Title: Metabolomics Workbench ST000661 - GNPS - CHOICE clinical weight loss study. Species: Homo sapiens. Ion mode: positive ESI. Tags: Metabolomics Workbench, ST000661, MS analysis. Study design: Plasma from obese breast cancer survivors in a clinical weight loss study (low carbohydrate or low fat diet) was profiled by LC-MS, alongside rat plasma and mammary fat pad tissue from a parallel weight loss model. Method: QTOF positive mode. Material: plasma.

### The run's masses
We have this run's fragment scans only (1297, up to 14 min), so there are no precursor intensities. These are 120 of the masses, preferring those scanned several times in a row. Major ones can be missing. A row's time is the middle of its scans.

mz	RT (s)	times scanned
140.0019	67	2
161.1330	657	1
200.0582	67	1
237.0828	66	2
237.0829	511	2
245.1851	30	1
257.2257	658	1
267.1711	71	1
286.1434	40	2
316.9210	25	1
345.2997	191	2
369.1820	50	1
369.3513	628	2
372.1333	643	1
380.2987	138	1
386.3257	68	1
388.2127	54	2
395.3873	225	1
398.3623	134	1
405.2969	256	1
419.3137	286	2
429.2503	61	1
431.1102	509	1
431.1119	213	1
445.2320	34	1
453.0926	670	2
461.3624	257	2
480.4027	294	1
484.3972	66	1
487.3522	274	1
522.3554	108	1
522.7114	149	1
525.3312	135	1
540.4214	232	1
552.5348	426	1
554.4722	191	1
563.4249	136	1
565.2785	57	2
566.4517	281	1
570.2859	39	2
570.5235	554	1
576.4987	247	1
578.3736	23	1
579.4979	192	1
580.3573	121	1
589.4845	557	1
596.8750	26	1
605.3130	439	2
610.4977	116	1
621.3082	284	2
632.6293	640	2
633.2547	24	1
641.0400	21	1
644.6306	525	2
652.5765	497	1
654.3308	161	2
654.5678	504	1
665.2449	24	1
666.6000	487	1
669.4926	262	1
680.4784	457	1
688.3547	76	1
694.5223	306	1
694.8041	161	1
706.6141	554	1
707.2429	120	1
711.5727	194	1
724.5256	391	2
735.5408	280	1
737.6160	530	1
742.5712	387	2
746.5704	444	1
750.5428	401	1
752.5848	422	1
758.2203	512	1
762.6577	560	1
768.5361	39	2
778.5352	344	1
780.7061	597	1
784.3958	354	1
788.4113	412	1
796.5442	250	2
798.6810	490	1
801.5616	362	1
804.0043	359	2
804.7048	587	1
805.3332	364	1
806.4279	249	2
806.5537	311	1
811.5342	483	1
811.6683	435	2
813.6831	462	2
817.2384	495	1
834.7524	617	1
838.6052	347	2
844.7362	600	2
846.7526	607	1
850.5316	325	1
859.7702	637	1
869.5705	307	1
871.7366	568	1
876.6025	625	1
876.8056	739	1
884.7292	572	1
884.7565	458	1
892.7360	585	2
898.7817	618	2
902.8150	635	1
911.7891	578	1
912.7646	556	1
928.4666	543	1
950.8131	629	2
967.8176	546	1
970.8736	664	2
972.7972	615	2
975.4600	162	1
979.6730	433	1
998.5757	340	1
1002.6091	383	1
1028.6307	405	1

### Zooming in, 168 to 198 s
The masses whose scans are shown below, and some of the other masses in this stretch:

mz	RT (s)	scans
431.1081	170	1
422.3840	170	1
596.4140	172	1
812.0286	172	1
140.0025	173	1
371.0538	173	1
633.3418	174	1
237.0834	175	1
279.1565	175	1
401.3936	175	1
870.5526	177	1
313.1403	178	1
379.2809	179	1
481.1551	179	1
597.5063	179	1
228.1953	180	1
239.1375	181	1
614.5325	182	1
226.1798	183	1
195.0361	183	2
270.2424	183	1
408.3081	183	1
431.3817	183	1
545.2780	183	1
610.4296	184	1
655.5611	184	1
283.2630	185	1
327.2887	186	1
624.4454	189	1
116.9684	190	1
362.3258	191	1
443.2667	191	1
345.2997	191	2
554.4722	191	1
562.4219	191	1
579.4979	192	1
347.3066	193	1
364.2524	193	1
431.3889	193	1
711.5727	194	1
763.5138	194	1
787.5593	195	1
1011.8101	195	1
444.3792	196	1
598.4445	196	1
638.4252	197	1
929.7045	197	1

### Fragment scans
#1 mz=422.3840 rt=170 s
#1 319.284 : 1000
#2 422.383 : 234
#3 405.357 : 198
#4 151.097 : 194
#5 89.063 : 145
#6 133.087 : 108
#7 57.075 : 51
C23H52NO5+; most likely C23H48O5 as [M+NH4]+. No structure assigned. Confidence 0.97.
Peaks:
  151.097: C6H15O4+
  319.284: C18H39O4+
  405.357: C23H49O5+ loss of NH3
  422.383: C23H52NO5+ (precursor)

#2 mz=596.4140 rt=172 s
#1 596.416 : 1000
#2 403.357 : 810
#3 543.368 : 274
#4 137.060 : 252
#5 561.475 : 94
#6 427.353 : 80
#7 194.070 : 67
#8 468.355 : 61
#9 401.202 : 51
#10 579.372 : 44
C33H58NO8+; most likely C33H54O8 as [M+NH4]+. No structure assigned. Confidence 0.90.
Peaks:
  137.060: C8H9O2+
  403.357: C27H47O2+
  468.355: C23H50NO8+
  543.368: C33H51O6+ loss of 2 H2O + NH3
  596.416: C33H58NO8+ (precursor)

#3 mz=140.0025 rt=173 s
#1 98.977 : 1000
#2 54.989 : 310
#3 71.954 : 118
Reads as inorganic or metal-containing ion. Confidence 0.80.

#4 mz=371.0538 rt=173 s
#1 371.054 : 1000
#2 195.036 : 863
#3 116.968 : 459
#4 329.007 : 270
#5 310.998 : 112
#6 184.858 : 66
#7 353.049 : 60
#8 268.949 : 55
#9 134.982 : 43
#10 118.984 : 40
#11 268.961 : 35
Reads as metal adduct ion. Confidence 0.78.

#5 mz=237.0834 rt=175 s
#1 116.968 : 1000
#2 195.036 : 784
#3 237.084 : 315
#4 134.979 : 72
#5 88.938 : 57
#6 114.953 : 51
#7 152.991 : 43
Reads as inorganic or metal-containing ion. Confidence 0.93.

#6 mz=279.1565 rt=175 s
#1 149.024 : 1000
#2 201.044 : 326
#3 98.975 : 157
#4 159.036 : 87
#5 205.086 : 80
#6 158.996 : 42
Probably not a sample metabolite as such: calcium adduct ion, CaC10H27N2O4+. Confidence 0.73.

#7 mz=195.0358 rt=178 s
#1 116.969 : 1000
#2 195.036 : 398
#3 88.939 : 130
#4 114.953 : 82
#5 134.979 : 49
Reads as inorganic or metal-containing ion. Confidence 0.80.

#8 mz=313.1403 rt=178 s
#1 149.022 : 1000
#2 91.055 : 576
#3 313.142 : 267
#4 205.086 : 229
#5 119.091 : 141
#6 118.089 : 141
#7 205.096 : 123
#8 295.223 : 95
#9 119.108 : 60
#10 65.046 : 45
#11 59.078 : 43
Fragments with one fitting formula: 91.055 C7H7+. Often a marker: 91.055 (benzyl or tropylium); isomers are possible.

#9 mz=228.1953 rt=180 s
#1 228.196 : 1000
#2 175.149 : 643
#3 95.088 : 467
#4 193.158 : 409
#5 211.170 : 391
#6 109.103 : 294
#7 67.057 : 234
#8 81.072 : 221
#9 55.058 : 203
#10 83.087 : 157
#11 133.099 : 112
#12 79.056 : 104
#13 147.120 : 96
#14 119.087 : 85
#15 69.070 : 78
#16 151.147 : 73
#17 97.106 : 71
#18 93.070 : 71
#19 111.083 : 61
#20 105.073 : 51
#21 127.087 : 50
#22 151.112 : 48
The ion is C13H26NO2+. A better scan would help confirm this.

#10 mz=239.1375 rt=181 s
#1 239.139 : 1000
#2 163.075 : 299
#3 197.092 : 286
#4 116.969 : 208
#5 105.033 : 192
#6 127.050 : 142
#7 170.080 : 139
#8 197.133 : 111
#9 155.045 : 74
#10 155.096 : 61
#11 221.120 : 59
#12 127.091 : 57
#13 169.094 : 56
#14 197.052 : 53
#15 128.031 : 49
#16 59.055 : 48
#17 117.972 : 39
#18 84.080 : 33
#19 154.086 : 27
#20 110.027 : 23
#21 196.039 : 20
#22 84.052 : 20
Losses from the precursor: C3H6 to 197.092. Fragments with one fitting formula: 127.050 C5H7N2O2+, 84.080 C5H10N+.

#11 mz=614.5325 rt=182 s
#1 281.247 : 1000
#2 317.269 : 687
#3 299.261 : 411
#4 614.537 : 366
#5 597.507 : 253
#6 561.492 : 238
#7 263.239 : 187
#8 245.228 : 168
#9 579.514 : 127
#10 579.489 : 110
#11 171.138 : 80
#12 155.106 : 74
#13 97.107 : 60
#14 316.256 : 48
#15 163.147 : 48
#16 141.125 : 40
The ion is C36H72NO6+. Confidence 0.95.
Peaks:
  155.106: C9H15O2+
  171.138: C10H19O2+
  245.228: C18H29+
  263.239: C18H31O+
  281.247: C18H33O2+
  299.261: C21H33N+•
  317.269: C18H37O4+
  561.492: C36H65O4+ loss of 2 H2O + NH3
  597.507: C36H69O6+ loss of NH3
  614.537: C36H72NO6+ (precursor)

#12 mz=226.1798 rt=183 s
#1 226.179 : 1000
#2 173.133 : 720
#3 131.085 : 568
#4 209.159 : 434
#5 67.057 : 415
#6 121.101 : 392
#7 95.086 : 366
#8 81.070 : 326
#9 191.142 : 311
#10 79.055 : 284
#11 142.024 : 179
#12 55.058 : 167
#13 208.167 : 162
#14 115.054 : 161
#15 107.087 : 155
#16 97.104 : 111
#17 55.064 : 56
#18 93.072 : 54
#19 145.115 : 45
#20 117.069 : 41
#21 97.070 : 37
The ion is C13H24NO2+. A better scan would help confirm this. Confidence 0.98.
Peaks:
  79.055: C6H7+
  81.070: C6H9+
  95.086: C7H11+
  115.054: C9H7+
  117.069: C9H9+
  121.101: C9H13+
  173.133: C13H17+ loss of 2 H2O + NH3
  191.142: C13H19O+ loss of H2O + NH3
  226.179: C13H24NO2+ (precursor)

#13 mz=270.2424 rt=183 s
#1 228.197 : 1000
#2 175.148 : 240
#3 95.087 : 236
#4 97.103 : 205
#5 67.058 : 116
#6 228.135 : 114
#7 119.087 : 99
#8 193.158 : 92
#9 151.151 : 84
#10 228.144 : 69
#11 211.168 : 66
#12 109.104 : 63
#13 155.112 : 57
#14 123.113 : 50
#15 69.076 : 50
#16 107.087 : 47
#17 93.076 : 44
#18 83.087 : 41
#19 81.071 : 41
The ion is C16H32NO2+. Confidence 0.98.
Peaks:
  81.071: C6H9+
  95.087: C7H11+
  107.087: C8H11+
  119.087: C9H11+
  175.148: C13H19+
  193.158: C13H21O+
  211.168: C13H23O2+ loss of C3H9N
  228.197: C13H26NO2+ loss of C3H6

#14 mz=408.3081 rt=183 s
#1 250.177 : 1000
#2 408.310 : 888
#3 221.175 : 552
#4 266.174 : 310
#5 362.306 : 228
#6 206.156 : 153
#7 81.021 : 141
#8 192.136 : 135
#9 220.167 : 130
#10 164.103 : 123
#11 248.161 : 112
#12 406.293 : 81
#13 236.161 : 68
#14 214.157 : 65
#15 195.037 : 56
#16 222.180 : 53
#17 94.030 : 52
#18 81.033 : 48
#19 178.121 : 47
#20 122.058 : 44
Losses from the precursor: CH2O2 to 362.306. Fragments with one fitting formula: 94.030 C5H4NO+.

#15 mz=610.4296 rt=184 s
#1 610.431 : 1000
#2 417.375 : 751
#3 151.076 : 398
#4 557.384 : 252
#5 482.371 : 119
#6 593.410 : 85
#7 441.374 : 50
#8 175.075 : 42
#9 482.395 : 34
C34H60NO8+; most likely C34H56O8 as [M+NH4]+. No structure assigned. Confidence 1.00. Likely class: Prenol lipids.
Peaks:
  151.076: C9H11O2+
  175.075: C11H11O2+
  417.375: C28H49O2+
  441.374: C30H49O2+
  482.371: C24H52NO8+
  557.384: C34H53O6+ loss of 2 H2O + NH3
  593.410: C34H57O8+ loss of NH3
  610.431: C34H60NO8+ (precursor)
Structure candidates for C34H56O8 [M+NH4]+, most likely first:
  19% Cc1c(OC2OC(C(=O)O)C(O)C(O)C2O)cc2c(c1C)OC(C)(CCCC(C)CCCC(C)CCCC(C)C)CC2 (in silico)
  81% none of these

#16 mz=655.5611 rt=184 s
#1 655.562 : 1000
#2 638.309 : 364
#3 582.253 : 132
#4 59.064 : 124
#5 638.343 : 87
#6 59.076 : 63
Ion formula probably C38H75N2O6+. Another ion of the same compound would help confirm this.

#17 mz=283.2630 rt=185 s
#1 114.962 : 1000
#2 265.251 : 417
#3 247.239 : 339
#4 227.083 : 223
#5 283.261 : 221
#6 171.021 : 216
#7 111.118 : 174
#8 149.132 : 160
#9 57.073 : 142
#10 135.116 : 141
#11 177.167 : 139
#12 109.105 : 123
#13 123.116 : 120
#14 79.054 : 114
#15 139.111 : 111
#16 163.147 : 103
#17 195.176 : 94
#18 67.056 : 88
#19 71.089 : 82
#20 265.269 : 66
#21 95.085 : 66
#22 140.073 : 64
The ion is C18H35O2+. Possibly formed in the source. Some main peaks are unassigned, so the spectrum may be mixed.

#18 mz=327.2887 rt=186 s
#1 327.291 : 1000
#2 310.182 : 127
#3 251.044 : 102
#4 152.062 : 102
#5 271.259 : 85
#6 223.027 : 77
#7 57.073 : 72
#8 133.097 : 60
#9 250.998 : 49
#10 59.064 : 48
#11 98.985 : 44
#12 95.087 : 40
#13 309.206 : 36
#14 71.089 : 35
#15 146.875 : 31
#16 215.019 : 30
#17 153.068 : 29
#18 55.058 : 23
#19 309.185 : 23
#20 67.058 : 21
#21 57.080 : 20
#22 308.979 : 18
Ion formula probably C20H39O3+. A better scan would help confirm this.

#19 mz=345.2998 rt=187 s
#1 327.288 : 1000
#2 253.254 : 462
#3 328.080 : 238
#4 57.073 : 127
Ion formula probably C20H41O4+.

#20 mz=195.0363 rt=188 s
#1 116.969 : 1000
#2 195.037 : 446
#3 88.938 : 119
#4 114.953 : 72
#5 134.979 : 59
Reads as inorganic or metal-containing ion. Confidence 0.80.

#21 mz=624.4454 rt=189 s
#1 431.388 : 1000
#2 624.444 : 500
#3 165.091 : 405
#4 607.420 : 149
C35H62NO8+; most likely C35H58O8 as [M+NH4]+. No structure assigned. Confidence 1.00.
Peaks:
  165.091: C10H13O2+
  431.388: C29H51O2+
  607.420: C35H59O8+ loss of NH3
  624.444: C35H62NO8+ (precursor)
Structure candidates for C35H58O8 [M+NH4]+, most likely first:
  23% Cc1c(C)c2c(c(C)c1OC1OC(C(=O)O)C(O)C(O)C1O)CCC(C)(CCCC(C)CCCC(C)CCCC(C)C)O2 (in silico)
  77% none of these

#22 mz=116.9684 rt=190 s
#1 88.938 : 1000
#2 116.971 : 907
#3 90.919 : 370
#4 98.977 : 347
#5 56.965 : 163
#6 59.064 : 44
Reads as inorganic or metal-containing ion. Confidence 0.80.

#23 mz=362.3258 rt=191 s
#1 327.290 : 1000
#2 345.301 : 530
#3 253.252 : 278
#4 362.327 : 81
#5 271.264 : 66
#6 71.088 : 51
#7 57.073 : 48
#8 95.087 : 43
Probably MG 17:0, C20H40O4, as [M+NH4]+. Confidence 0.83.
Peaks:
  253.252: C17H33O+
  271.264: C17H35O2+ loss of C3H9NO2
  327.290: C20H39O3+ loss of H2O + NH3
  345.301: C20H41O4+ loss of NH3
  362.327: C20H44NO4+ (precursor)

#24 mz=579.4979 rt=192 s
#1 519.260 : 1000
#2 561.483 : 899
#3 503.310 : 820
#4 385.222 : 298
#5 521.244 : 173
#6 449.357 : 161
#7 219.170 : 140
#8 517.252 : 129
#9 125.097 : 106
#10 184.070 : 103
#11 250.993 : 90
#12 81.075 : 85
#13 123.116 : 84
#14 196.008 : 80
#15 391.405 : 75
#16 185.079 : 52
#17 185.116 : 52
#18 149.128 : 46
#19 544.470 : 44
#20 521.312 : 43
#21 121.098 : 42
Ion formula probably C36H67O5+. A better scan would help confirm this.

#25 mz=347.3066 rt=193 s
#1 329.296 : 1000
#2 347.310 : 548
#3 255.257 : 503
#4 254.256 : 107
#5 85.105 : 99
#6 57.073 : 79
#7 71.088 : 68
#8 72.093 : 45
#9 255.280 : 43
Candidate ion formulas, none certain: C22H39N2O+ 0.42. Losses from the precursor: H2O to 329.296.

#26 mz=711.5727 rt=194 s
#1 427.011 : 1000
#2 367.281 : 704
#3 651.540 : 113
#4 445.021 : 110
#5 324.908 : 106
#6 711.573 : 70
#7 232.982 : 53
Elutes with scan 23, and together they fit one molecule, C20H40O4, as [M+NH4]+ there and [2M+Na]+ here. That would make the ion C40H80NaO8+.

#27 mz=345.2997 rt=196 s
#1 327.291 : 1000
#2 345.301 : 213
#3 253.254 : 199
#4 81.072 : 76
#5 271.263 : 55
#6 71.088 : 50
Comes out with scan 23, and the two masses fit one molecule, C20H40O4, as [M+NH4]+ there and [M+H]+ here. A weak lead: MG 17:0, C20H40O4, [M+H]+. Confidence 0.62.
Peaks:
  253.254: C17H33O+ loss of C3H8O3
  271.263: C17H35O2+ loss of C3H6O2
  327.291: C20H39O3+ loss of H2O
  345.301: C20H41O4+ (precursor)

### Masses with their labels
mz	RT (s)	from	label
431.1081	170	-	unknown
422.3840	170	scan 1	probably C23H48O5 [M+NH4]+
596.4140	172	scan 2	probably C33H54O8 [M+NH4]+
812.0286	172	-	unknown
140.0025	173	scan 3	probably an inorganic or metal-containing ion
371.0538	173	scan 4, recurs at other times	probably a metal adduct ion (perhaps background, or a peak's tail)
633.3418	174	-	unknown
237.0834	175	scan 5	probably an inorganic or metal-containing ion
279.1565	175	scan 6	probably a calcium adduct ion
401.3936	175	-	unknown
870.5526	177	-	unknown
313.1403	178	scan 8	unknown
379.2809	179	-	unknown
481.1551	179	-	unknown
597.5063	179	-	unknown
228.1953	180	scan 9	probably C13H26NO2+
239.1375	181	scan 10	unknown
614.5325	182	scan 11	C36H72NO6+
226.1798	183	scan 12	probably C13H24NO2+
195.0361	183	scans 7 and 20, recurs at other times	probably an inorganic or metal-containing ion (perhaps background, or a peak's tail)
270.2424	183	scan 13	C16H32NO2+
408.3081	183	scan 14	unknown
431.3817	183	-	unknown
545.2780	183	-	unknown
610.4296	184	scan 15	probably C34H56O8 [M+NH4]+
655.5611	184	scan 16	tentatively C38H75N2O6+
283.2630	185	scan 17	probably C18H35O2+ (the spectrum may be mixed)
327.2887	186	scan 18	tentatively C20H39O3+
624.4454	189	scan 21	probably C35H58O8 [M+NH4]+
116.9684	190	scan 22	probably an inorganic or metal-containing ion
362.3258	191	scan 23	likely MG 17:0, C20H40O4 [M+NH4]+
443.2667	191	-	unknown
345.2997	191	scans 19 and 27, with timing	probably [M+H]+ of the molecule that gives 362.3258 (likely MG 17:0)
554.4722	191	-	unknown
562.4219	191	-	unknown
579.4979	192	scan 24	tentatively C36H67O5+
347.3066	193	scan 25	unknown
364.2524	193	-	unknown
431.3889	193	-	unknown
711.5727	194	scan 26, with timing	probably [2M+Na]+ of the molecule that gives 362.3258 (likely MG 17:0)
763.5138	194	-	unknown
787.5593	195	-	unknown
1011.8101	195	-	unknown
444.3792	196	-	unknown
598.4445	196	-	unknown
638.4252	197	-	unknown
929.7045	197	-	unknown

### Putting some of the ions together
- At 191 s, 3 masses probably come from one molecule, likely MG 17:0 (C20H40O4): 362.3258 [M+NH4]+, 345.2997 [M+H]+ and 711.5727 [2M+Na]+.